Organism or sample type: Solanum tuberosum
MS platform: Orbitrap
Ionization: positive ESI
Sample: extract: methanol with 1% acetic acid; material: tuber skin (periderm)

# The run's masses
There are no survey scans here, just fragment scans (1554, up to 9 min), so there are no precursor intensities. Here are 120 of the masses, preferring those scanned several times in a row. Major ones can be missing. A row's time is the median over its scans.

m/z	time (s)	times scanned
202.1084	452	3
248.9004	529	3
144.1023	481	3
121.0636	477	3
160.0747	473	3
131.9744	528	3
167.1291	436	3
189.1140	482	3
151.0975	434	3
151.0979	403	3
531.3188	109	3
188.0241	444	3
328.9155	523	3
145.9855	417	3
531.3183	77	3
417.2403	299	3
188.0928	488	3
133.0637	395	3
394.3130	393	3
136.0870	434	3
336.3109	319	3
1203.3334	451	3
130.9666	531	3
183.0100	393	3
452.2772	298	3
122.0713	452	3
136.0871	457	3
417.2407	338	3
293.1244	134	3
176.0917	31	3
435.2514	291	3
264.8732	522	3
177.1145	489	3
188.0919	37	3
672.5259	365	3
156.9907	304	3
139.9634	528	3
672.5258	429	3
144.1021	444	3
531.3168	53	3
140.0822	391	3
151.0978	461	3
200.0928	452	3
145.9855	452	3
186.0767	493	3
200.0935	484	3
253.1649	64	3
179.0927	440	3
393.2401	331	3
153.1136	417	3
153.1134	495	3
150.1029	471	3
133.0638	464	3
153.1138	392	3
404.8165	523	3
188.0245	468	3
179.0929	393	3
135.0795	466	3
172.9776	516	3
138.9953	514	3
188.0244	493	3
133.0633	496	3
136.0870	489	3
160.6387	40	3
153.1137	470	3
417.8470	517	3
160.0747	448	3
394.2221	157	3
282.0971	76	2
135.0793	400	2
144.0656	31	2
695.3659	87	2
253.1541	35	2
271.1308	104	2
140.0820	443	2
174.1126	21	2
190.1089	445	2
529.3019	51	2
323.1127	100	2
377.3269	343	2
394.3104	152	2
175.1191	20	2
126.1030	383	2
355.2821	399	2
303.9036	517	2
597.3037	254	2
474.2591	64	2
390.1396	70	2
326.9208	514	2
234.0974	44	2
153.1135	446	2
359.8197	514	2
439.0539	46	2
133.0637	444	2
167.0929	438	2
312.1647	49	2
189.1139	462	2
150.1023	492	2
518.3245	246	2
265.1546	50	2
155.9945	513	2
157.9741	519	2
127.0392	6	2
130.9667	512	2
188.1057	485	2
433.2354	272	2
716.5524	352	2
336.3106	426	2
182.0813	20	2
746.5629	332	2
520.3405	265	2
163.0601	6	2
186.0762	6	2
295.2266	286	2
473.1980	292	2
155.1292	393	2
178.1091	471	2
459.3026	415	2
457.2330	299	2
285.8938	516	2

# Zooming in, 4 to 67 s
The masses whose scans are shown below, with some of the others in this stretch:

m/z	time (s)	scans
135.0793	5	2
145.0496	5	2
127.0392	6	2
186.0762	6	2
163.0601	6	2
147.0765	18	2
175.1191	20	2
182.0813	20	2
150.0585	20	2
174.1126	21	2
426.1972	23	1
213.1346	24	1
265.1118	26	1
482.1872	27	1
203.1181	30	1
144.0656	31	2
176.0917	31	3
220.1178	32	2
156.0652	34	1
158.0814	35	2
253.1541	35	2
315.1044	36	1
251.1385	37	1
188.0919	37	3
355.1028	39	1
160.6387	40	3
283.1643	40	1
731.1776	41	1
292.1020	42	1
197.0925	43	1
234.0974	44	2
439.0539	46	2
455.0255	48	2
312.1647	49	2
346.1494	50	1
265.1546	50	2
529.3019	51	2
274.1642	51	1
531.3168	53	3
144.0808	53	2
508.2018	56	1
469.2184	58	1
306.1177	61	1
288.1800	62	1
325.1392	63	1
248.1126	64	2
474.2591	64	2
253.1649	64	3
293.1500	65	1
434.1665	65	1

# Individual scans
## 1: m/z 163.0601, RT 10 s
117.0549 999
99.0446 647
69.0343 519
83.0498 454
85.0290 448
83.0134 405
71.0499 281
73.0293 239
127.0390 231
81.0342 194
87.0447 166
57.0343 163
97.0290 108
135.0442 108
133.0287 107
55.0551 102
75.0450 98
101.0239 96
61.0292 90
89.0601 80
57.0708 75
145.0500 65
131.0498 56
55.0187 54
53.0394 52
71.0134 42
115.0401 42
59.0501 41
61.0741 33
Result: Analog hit: Quinic acid | O=C(O)C1(O)CC(O)C(O)C(O)C1 | [M+H-H2O]+ | delta -12.0000 | -C. That gives C6H11O5+. Treat the relationship as a lead only.
Fragment ions: m/z 53.0394 C4H5+; m/z 55.0187 C3H3O+; m/z 55.0551 C4H7+; m/z 57.0343 C3H5O+; m/z 69.0343 C4H5O+ (C2H6O4 lost); m/z 71.0499 C4H7O+ (C2H4O4 lost); m/z 73.0293 C3H5O2+ (C3H6O3 lost); m/z 75.0450 C3H7O2+ (C3H4O3 lost); m/z 81.0342 C5H5O+; m/z 83.0498 C5H7O+ (CH4O4 lost); m/z 85.0290 C4H5O2+ (C2H6O3 lost); m/z 87.0447 C4H7O2+ (C2H4O3 lost); m/z 89.0601 C4H9O2+ (C2H2O3 lost); m/z 97.0290 C5H5O2+; m/z 99.0446 C5H7O2+ (CH2O2 + H2O lost); m/z 101.0239 C4H5O3+ (C2H6O2 lost); m/z 115.0401 C5H7O3+ (CH4O2 lost); m/z 117.0549 C5H9O3+ (CH2O2 lost); m/z 127.0390 C6H7O3+ (2 H2O lost); m/z 145.0500 C6H9O4+ (H2O lost)

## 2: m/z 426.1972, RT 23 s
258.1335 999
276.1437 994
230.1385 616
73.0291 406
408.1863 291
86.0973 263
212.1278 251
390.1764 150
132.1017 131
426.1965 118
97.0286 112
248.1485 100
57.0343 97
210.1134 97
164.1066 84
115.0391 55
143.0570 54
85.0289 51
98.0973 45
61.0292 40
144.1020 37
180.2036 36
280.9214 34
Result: Ion formula C17H32NO11+; adduct and structure open.
Fragment ions: m/z 57.0343 C3H5O+; m/z 61.0292 C2H5O2+; m/z 73.0291 C3H5O2+; m/z 85.0289 C4H5O2+; m/z 86.0973 C5H12N+; m/z 97.0286 C5H5O2+; m/z 98.0973 C6H12N+; m/z 115.0391 C5H7O3+; m/z 132.1017 C6H14NO2+; m/z 164.1066 C10H14NO+; m/z 210.1134 C11H16NO3+; m/z 212.1278 C11H18NO3+; m/z 230.1385 C11H20NO4+; m/z 248.1485 C11H22NO5+; m/z 258.1335 C12H20NO5+; m/z 276.1437 C12H22NO6+; m/z 390.1764 C17H28NO9+ (2 H2O lost); m/z 408.1863 C17H30NO10+ (H2O lost); m/z 426.1965 precursor

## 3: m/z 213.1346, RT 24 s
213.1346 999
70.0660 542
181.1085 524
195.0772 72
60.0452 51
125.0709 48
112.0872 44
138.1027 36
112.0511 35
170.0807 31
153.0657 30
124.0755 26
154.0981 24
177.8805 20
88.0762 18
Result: Ion C9H17N4O2+, likely [M+H]+ of C9H16N4O2; structure open.
Fragment ions: m/z 60.0452 C2H6NO+; m/z 70.0660 C4H8N+; m/z 112.0511 C4H6N3O+; m/z 112.0872 C5H10N3+; m/z 124.0755 C7H10NO+ (C2H7N3O lost); m/z 125.0709 C6H9N2O+ (C3H8N2O lost); m/z 138.1027 C7H12N3+ (C2H5NO2 lost); m/z 153.0657 C7H9N2O2+ (C2H8N2 lost); m/z 154.0981 C7H12N3O+ (C2H5NO lost); m/z 181.1085 C8H13N4O+ (CH4O lost); m/z 213.1346 precursor

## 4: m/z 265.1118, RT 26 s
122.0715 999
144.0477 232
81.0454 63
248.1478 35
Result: Ion formula C12H17N4OS+; adduct and structure open.
Fragment ions: m/z 81.0454 C4H5N2+; m/z 122.0715 C6H8N3+; m/z 144.0477 C6H10NOS+

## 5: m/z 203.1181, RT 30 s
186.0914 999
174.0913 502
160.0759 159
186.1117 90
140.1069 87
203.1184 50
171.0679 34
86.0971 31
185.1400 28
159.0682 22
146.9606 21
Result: Ion C12H15N2O+, likely [M+H]+ of C12H14N2O; structure open.
Structure candidates for C12H14N2O [M+H]+, most likely first: 35% Tetrahydroharmol, CC1NCCc2c1[nH]c1cc(O)ccc21; 9% 1-methyl-2,3,4,9-tetrahydro-1H-pyrido[3,4-b]indol-6-ol, CC1NCCc2c1[nH]c1ccc(O)cc21; 8% 1,2,3,4,5,6-hexahydroazepino[4,5-b]indol-8-ol, Oc1ccc2c3c([nH]c2c1)CCNCC3; 5% 1-methyl-2,3,4,9-tetrahydro-1H-pyrido[3,4-b]indol-5-ol, CC1NCCc2c1[nH]c1cccc(O)c21; 43% something else
Fragment ions: m/z 160.0759 C10H10NO+ (C2H5N lost); m/z 174.0913 C11H12NO+ (CH3N lost); m/z 186.0914 C12H12NO+ (NH3 lost); m/z 203.1184 precursor

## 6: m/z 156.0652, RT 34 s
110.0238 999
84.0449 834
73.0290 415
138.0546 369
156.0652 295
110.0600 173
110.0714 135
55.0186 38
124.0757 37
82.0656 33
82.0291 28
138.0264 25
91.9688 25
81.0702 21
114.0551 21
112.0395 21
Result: Ion formula C7H10NO3+; adduct and structure open.
Fragment ions: m/z 73.0290 C3H5O2+ (C4H5NO lost); m/z 84.0449 C4H6NO+ (C3H4O2 lost); m/z 110.0238 C5H4NO2+ (C2H6O lost); m/z 110.0600 C6H8NO+ (CH2O2 lost); m/z 138.0546 C7H8NO2+ (H2O lost); m/z 156.0652 precursor

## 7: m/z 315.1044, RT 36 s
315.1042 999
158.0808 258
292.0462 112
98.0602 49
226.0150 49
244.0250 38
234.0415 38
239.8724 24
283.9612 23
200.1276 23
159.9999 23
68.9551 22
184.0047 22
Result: Tentative composition C12H20NaO8+. This ion alone may not settle the call.

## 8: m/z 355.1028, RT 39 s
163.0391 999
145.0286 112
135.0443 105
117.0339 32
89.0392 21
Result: Putatively Chlorogenic Acid (C16H18O9, [M+H]+): O=C(C=Cc1ccc(O)c(O)c1)OC1CC(O)(C(=O)O)CC(O)C1O The isomer Cryptochlorogenic acid (O=C(C=Cc1ccc(O)c(O)c1)OC1C(O)CC(O)(C(=O)O)CC1O) fits about as well.
Fragment ions: m/z 89.0392 C7H5+; m/z 117.0339 C8H5O+; m/z 135.0443 C8H7O2+; m/z 145.0286 C9H5O2+; m/z 163.0391 C9H7O3+

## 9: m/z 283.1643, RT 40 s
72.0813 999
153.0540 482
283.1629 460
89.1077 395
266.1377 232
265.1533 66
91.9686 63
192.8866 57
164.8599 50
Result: Precursor loses NH3 to 266.1377. Fragments with one fitting formula: 89.1077 C4H13N2+, 72.0813 C4H10N+.

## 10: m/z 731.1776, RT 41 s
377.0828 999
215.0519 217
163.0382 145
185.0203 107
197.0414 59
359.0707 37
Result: Elutes with scan 8, and together they fit one molecule, C16H18O9, as [M+H]+ there and [2M+Na]+ here. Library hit: Chlorogenic Acid; C16H18O9; [2M+Na]+; Oc1cc(C=CC(=O)OC2CC(O)(C(=O)O)CC(O)C2O)ccc1O. No standard was run, so an isomer is possible.
Fragment ions: m/z 185.0203 C9H6NaO3+; m/z 377.0828 C25H13O4+

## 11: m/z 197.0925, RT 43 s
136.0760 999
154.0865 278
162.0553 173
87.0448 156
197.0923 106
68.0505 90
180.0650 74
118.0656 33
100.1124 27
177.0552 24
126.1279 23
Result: Ion C9H13N2O3+, likely [M+H]+ of C9H12N2O3; structure open.
Structure candidates for C9H12N2O3 [M+H]+, most likely first: 10% NC(=O)c1ccn(CCCC(=O)O)c1 (in silico); 4% NC(=O)c1cccn1CCCC(=O)O (in silico); 86% something else
Fragment ions: m/z 68.0505 C4H6N+; m/z 87.0448 C4H7O2+; m/z 136.0760 C8H10NO+ (CH3NO2 lost); m/z 154.0865 C8H12NO2+ (HNCO lost); m/z 162.0553 C9H8NO2+ (H2O + NH3 lost); m/z 180.0650 C9H10NO3+ (NH3 lost); m/z 197.0923 precursor

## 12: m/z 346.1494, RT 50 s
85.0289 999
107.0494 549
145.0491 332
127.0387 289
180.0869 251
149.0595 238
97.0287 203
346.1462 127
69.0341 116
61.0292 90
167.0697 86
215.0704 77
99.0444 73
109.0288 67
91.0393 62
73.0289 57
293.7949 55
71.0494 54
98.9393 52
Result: Ion formula C15H24NO8+; adduct and structure open.
Fragment ions: m/z 61.0292 C2H5O2+; m/z 69.0341 C4H5O+; m/z 71.0494 C4H7O+; m/z 73.0289 C3H5O2+; m/z 85.0289 C4H5O2+; m/z 91.0393 C3H7O3+; m/z 97.0287 C5H5O2+; m/z 99.0444 C5H7O2+; m/z 107.0494 C7H7O+; m/z 109.0288 C6H5O2+; m/z 127.0387 C6H7O3+; m/z 145.0491 C6H9O4+; m/z 149.0595 C9H9O2+; m/z 167.0697 C9H11O3+; m/z 180.0869 C6H14NO5+; m/z 215.0704 C13H11O3+

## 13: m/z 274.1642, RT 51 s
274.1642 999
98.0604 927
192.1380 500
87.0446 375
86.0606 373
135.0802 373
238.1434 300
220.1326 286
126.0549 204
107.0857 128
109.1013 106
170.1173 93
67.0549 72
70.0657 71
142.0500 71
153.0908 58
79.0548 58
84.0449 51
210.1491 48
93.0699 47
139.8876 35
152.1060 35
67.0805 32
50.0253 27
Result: Ion C13H24NO5+, likely [M+H]+ of C13H23NO5; structure open.
Fragment ions: m/z 67.0549 C5H7+; m/z 70.0657 C4H8N+; m/z 79.0548 C6H7+; m/z 84.0449 C4H6NO+; m/z 86.0606 C4H8NO+; m/z 87.0446 C4H7O2+; m/z 93.0699 C7H9+; m/z 98.0604 C5H8NO+; m/z 107.0857 C8H11+; m/z 109.1013 C8H13+; m/z 126.0549 C6H8NO2+; m/z 135.0802 C9H11O+; m/z 142.0500 C6H8NO3+; m/z 153.0908 C9H13O2+; m/z 170.1173 C9H16NO2+; m/z 192.1380 C12H18NO+; m/z 210.1491 C12H20NO2+ (CH2O2 + H2O lost); m/z 220.1326 C13H18NO2+ (3 H2O lost); m/z 238.1434 C13H20NO3+ (2 H2O lost); m/z 274.1642 precursor

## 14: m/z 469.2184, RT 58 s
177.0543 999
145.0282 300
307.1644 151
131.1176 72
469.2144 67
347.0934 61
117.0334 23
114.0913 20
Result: Ion C22H33N2O9+, likely [M+H]+ of C22H32N2O9; structure open.
Structure candidates for C22H32N2O9 [M+H]+, most likely first: 23% COc1cc(C=CC(=O)NCCCCNC(C)=O)ccc1OC1OC(CO)C(O)C(O)C1O (in silico); 77% something else
Fragment ions: m/z 131.1176 C6H15N2O+; m/z 145.0282 C9H5O2+; m/z 177.0543 C10H9O3+; m/z 307.1644 C16H23N2O4+; m/z 469.2144 precursor

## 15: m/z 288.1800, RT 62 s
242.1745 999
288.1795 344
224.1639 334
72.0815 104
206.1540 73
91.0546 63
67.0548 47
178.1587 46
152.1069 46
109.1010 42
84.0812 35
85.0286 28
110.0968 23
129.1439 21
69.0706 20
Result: Ion C14H26NO5+, likely [M+H]+ of C14H25NO5; structure open.
Fragment ions: m/z 67.0548 C5H7+; m/z 72.0815 C4H10N+; m/z 91.0546 C7H7+; m/z 109.1010 C8H13+; m/z 152.1069 C9H14NO+; m/z 178.1587 C12H20N+; m/z 206.1540 C13H20NO+; m/z 224.1639 C13H22NO2+ (CH2O2 + H2O lost); m/z 242.1745 C13H24NO3+ (CH2O2 lost); m/z 288.1795 precursor

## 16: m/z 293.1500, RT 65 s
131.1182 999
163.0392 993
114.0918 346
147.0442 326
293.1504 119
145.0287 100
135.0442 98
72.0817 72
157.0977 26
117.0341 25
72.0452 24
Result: Ion C15H21N2O4+, likely [M+H]+ of C15H20N2O4; structure open. Likely class: Cinnamic acids and derivatives.
Structure candidates for C15H20N2O4 [M+H]+, most likely first: 18% N-(4-acetamidobutyl)-3-(3,4-dihydroxyphenyl)prop-2-enamide, CC(=O)NCCCCNC(=O)C=Cc1ccc(O)c(O)c1 (in silico); 82% something else
Fragment ions: m/z 72.0817 C4H10N+; m/z 114.0918 C6H12NO+; m/z 131.1182 C6H15N2O+; m/z 135.0442 C8H7O2+; m/z 145.0287 C9H5O2+; m/z 147.0442 C9H7O2+; m/z 163.0392 C9H7O3+; m/z 293.1504 precursor

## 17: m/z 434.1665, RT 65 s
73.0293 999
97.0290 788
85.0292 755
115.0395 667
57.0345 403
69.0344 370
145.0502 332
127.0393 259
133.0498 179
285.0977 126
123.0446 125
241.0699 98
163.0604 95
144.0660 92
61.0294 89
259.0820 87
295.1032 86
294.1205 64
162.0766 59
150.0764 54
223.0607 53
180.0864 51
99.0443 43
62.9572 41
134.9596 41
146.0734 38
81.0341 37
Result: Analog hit: Gaultherin | COC(=O)c1ccccc1OC1OC(COC2OCC(O)C(O)C2O)C(O)C(O)C1O | [M+NH4]+ | delta -30.0106 | -CH2O. So [M+NH4]+ of C18H24O11. The link is tentative.
Fragment ions: m/z 57.0345 C3H5O+; m/z 61.0294 C2H5O2+; m/z 69.0344 C4H5O+; m/z 73.0293 C3H5O2+; m/z 81.0341 C5H5O+; m/z 85.0292 C4H5O2+; m/z 97.0290 C5H5O2+; m/z 99.0443 C5H7O2+; m/z 115.0395 C5H7O3+; m/z 123.0446 C7H7O2+; m/z 127.0393 C6H7O3+; m/z 133.0498 C5H9O4+; m/z 145.0502 C6H9O4+; m/z 163.0604 C6H11O5+; m/z 223.0607 C11H11O5+; m/z 241.0699 C11H13O6+; m/z 259.0820 C11H15O7+; m/z 295.1032 C11H19O9+

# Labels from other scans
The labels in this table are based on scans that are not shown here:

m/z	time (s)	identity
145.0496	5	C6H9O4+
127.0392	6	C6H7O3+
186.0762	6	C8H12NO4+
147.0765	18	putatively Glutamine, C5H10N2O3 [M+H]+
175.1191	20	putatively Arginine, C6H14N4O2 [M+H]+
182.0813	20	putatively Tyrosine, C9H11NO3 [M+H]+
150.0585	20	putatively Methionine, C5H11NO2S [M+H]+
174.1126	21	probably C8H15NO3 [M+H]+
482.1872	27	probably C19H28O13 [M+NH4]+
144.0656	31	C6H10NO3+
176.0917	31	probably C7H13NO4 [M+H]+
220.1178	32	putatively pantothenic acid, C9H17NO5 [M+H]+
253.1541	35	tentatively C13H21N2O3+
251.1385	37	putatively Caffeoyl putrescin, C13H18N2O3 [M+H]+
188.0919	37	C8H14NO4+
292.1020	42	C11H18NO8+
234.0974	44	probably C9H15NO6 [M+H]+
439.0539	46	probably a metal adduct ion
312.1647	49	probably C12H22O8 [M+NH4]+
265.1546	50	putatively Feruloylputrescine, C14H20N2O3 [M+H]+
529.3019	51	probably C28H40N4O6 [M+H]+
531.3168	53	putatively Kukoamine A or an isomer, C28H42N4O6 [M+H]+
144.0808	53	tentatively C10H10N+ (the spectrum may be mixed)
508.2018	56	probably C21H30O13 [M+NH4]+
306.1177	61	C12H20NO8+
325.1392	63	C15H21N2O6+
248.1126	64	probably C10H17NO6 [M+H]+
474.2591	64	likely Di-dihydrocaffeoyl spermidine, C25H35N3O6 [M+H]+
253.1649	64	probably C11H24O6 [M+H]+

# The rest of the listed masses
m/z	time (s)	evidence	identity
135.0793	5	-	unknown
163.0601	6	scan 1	C6H11O5+
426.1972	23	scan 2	C17H32NO11+
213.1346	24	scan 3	probably C9H16N4O2 [M+H]+
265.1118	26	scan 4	C12H17N4OS+
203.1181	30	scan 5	probably C12H14N2O [M+H]+
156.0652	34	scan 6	C7H10NO3+
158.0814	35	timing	probably [M+H-H2O]+ of the molecule that gives 176.0917 (C7H13NO4)
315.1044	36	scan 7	tentatively C12H20NaO8+
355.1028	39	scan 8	putatively Chlorogenic Acid or an isomer, C16H18O9 [M+H]+
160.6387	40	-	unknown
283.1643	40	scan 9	unknown
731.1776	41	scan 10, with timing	probably [2M+Na]+ of the molecule that gives 355.1028 (putatively Chlorogenic Acid or an isomer)
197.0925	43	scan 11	probably C9H12N2O3 [M+H]+
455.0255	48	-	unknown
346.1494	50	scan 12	C15H24NO8+
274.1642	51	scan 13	probably C13H23NO5 [M+H]+
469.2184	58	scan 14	probably C22H32N2O9 [M+H]+
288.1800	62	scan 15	probably C14H25NO5 [M+H]+
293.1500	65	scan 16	probably C15H20N2O4 [M+H]+
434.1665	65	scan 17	probably C18H24O11 [M+NH4]+

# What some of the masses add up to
- At 31 s, 2 masses probably come from one molecule, C7H13NO4: 176.0917 [M+H]+ and 158.0814 [M+H-H2O]+.
- At 39 s, 2 masses probably come from one molecule, putatively Chlorogenic Acid or an isomer (C16H18O9): 355.1028 [M+H]+ and 731.1776 [2M+Na]+.